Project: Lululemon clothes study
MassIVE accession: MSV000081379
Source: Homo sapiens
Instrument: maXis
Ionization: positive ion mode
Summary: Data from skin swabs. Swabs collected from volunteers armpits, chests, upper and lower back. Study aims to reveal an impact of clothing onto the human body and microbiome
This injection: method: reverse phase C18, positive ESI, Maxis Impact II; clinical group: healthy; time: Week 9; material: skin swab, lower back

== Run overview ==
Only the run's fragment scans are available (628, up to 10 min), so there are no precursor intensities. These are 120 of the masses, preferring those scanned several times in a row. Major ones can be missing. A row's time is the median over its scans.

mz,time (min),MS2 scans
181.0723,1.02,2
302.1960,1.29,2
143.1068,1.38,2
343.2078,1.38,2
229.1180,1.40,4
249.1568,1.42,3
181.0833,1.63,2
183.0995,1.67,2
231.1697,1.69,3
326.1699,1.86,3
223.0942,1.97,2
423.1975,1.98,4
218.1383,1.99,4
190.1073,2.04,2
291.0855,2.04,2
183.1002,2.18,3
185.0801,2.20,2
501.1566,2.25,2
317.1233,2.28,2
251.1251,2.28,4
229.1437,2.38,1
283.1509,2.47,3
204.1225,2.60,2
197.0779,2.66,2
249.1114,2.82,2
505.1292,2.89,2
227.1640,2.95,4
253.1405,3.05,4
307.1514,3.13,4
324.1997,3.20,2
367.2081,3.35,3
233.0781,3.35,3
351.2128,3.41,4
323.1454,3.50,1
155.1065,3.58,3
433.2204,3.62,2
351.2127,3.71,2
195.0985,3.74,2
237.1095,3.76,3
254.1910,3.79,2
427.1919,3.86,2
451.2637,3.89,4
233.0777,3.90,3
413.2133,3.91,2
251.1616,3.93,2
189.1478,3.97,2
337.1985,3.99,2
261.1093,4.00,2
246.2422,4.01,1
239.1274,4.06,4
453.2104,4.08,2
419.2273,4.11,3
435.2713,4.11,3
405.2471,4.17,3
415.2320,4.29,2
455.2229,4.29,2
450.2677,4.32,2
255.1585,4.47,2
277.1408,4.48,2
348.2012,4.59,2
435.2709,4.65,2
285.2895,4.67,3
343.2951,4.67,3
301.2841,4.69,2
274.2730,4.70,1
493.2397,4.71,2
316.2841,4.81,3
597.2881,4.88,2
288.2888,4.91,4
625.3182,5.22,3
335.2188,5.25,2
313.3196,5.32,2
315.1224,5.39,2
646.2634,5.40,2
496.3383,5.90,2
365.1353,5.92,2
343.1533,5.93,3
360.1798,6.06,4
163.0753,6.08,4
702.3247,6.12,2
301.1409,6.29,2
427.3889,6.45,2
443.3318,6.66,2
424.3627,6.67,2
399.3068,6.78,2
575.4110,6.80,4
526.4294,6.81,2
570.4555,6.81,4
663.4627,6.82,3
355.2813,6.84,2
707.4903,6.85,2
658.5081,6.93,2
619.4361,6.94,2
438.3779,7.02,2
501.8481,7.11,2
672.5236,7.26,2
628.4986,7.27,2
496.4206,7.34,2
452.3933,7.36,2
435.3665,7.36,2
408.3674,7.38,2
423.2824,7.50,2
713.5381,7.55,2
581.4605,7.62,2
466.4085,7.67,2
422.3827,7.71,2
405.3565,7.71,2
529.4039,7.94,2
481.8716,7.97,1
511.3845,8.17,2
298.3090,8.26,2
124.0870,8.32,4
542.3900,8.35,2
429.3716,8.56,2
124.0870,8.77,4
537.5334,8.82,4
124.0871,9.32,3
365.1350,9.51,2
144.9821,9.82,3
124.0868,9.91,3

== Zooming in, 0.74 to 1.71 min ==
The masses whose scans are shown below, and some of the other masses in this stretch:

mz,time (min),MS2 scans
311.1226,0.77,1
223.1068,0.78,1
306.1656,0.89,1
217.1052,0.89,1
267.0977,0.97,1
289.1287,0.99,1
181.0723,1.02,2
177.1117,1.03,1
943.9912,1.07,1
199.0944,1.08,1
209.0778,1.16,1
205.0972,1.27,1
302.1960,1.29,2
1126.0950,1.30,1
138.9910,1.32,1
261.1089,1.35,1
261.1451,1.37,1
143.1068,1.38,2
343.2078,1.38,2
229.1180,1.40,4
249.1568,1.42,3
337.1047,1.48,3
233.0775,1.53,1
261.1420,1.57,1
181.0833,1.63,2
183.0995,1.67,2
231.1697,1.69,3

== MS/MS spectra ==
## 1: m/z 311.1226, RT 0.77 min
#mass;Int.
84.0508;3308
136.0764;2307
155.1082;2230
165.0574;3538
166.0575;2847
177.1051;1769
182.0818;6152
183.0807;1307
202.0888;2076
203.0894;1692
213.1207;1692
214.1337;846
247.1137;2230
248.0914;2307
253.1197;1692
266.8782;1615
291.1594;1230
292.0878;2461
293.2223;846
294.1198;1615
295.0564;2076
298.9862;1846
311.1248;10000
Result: [M+H]+ of C14H18N2O6; best candidate, uncertain: Glutamyltyrosine, NC(CCC(=O)NC(Cc1ccc(O)cc1)C(=O)O)C(=O)O. Estimated probability 0.56. Likely class: Carboxylic acids and derivatives.
Chance of each structure for C14H18N2O6 [M+H]+:
  Glutamyltyrosine, NC(CCC(=O)NC(Cc1ccc(O)cc1)C(=O)O)C(=O)O: 56%
  alpha-Glutamyl-Tyrosine, NC(CCC(=O)O)C(=O)NC(Cc1ccc(O)cc1)C(=O)O: 6%
  NC(CCC(=O)NC(Cc1cccc(O)c1)C(=O)O)C(=O)O (in silico): 3%
  something else: 35%
Assigned peaks:
  136.0764 C8H10NO+
  155.1082 C9H15O2+
  182.0818 C9H12NO3+
  183.0807 C13H11O+
  203.0894 C9H15O5+
  248.0914 C13H14NO4+
  253.1197 C12H17N2O4+
  311.1248 C14H19N2O6+ precursor

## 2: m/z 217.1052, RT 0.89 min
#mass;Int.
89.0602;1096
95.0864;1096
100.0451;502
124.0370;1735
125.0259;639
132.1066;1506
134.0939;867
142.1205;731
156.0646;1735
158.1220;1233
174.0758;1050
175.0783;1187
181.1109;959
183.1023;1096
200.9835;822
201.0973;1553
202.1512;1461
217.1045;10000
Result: Tentative composition C10H17O5+. This scan alone may not settle the call.

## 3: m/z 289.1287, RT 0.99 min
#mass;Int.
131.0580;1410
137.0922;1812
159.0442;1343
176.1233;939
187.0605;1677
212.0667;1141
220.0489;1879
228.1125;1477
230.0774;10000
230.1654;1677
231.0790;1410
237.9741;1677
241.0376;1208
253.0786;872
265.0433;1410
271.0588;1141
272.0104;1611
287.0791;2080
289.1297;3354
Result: Candidate ion formulas, none certain: C14H17N4O3+, score 0.27.

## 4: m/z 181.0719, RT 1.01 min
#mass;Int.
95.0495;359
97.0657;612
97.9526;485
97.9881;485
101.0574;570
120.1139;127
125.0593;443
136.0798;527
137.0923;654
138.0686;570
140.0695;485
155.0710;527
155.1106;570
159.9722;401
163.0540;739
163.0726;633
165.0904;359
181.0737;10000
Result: Tentative composition C7H9N4O2+. This scan alone may not settle the call.

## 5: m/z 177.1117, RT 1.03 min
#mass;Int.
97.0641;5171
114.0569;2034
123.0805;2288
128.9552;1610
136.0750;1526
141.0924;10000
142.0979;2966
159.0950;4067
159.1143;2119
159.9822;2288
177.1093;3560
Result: Tentative composition C8H17O4+. Estimated probability 0.54.
Chance of each structure for C8H16O4 [M+H]+:
  2,3,5,6-tetramethyl-1,4-dioxane-2,5-diol, CC1OC(C)(O)C(C)OC1(C)O: 20%
  something else: 80%
Assigned peaks:
  97.0641 C6H9O+
  123.0805 C8H11O+
  141.0924 C8H13O2+

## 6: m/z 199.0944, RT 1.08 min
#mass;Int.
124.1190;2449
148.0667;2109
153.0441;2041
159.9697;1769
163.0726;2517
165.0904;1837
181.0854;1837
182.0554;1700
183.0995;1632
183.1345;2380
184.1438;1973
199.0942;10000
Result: Tentative composition C10H15O4+. This scan alone may not settle the call.

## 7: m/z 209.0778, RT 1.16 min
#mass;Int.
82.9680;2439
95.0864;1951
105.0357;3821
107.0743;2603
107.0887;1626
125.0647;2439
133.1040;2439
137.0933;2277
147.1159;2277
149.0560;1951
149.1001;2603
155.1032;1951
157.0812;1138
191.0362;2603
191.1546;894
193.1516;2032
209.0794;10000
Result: Neutral losses: C2H4O2 to 149.0560. Low-mass fragments fit 95.0864 C7H11+.

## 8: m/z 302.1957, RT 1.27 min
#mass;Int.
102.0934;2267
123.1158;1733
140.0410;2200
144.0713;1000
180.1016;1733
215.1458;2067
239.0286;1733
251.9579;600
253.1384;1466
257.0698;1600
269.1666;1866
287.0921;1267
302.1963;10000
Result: Composition C15H28NO5+; not identified further. This scan alone may not settle the call. Some main peaks are unassigned, so the spectrum may be mixed.

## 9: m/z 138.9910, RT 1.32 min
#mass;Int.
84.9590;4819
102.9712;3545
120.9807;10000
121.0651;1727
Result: Probably not a sample metabolite as such: calcium adduct ion, CaCH7O5+. Estimated probability 0.79.

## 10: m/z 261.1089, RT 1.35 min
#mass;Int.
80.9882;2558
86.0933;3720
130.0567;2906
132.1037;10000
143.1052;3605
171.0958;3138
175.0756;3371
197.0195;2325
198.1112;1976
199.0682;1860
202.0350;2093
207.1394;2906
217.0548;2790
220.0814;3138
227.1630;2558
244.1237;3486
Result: Tentative composition C15H17O4+. The call may need more than this one scan. Some main peaks are unassigned, so the spectrum may be mixed.

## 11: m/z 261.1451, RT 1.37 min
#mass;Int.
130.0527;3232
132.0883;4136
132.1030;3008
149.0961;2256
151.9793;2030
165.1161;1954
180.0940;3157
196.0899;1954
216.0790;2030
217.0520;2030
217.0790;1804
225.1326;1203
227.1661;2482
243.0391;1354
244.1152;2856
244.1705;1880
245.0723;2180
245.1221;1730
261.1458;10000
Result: Composition C11H21N2O5+; not identified further. This scan alone may not settle the call.

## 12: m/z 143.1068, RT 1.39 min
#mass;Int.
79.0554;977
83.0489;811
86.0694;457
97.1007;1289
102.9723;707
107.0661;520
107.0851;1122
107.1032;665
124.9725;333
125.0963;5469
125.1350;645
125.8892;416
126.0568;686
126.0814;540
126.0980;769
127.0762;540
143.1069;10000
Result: C8H15O2+; most likely C8H14O2 as [M+H]+. No structure assigned. Estimated probability 0.88.
Chance of each structure for C8H14O2 [M+H]+:
  CCCC1CCCC(=O)O1: 38%
  gamma-Octanolactone, CCCCC1CCC(=O)O1: 7%
  4-butyloxolan-2-one, CCCCC1COC(=O)C1: 7%
  something else: 48%
Assigned peaks:
  79.0554 C6H7+
  83.0489 C5H7O+
  97.1007 C7H13+
  107.0851 C8H11+
  125.0963 C8H13O+
  127.0762 C7H11O2+
  143.1069 C8H15O2+ precursor

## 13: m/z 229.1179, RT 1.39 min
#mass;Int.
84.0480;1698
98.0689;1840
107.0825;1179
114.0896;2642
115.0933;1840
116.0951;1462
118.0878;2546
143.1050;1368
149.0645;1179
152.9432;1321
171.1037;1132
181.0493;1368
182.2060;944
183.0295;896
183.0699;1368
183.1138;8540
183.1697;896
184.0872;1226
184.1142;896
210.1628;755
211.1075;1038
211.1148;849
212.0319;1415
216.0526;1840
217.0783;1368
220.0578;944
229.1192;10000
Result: Tentative composition C10H17N2O4+.

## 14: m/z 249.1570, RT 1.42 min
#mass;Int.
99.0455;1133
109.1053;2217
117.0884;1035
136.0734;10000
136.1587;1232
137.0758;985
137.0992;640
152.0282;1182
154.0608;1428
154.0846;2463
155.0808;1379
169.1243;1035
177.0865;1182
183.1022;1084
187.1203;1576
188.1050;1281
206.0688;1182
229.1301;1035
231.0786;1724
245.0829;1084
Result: Composition C12H22N2NaO2+; not identified further. This scan alone may not settle the call. Estimated probability 0.98.
Assigned peaks:
  99.0455 C5H7O2+
  136.0734 C6H11NNaO+
  169.1243 C10H17O2+
  187.1203 C10H16N2Na+
  188.1050 C10H15NNaO+

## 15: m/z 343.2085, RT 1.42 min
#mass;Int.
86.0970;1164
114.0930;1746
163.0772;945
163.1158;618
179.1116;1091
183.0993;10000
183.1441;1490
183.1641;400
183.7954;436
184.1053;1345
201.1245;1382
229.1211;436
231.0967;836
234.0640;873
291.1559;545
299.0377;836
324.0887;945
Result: Low-mass fragments fit 114.0930 C6H12NO+, 86.0970 C5H12N+.

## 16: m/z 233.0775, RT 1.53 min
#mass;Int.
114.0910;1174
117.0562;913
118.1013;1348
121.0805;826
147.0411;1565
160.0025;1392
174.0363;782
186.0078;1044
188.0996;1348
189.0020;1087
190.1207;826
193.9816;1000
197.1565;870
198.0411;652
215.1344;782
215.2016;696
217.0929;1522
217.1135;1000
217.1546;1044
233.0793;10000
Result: Tentative composition C11H14NaO4+. This scan alone may not settle the call.

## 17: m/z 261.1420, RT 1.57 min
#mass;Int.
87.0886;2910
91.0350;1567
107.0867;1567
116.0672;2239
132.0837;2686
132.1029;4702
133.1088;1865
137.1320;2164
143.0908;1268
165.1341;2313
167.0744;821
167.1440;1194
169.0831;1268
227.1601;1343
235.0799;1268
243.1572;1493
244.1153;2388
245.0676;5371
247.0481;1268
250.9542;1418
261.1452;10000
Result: Composition C11H21N2O5+; not identified further. This scan alone may not settle the call.

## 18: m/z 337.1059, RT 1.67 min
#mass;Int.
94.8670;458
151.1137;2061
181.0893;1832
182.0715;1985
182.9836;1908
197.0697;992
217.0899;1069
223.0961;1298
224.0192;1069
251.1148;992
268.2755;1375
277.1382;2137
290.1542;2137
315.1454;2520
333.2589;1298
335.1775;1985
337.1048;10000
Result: Tentative composition C18H18NaO5+. This ion alone may not settle the call.

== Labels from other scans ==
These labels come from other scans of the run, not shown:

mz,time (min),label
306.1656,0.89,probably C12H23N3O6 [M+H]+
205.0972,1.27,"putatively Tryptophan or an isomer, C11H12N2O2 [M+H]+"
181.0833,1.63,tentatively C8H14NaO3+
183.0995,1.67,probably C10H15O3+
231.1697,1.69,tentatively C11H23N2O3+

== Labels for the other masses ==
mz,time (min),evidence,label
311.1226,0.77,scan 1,"tentatively Glutamyltyrosine, C14H18N2O6 [M+H]+"
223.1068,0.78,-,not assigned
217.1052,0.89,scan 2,tentatively C10H17O5+
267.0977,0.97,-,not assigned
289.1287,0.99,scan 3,not assigned
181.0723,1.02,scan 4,tentatively C7H9N4O2+
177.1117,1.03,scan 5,tentatively C8H17O4+
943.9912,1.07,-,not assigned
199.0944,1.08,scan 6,tentatively C10H15O4+
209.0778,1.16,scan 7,not assigned
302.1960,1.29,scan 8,probably C15H28NO5+ (the spectrum may be mixed)
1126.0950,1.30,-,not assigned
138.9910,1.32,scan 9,probably a calcium adduct ion
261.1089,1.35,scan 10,tentatively C15H17O4+ (the spectrum may be mixed)
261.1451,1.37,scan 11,probably C11H21N2O5+
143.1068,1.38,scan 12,probably C8H14O2 [M+H]+
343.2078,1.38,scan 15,not assigned
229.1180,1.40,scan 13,tentatively C10H17N2O4+
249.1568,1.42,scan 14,probably C12H22N2NaO2+
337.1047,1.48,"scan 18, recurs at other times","tentatively C18H18NaO5+ (perhaps background, or a peak's tail)"
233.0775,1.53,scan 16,tentatively C11H14NaO4+
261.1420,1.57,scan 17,probably C11H21N2O5+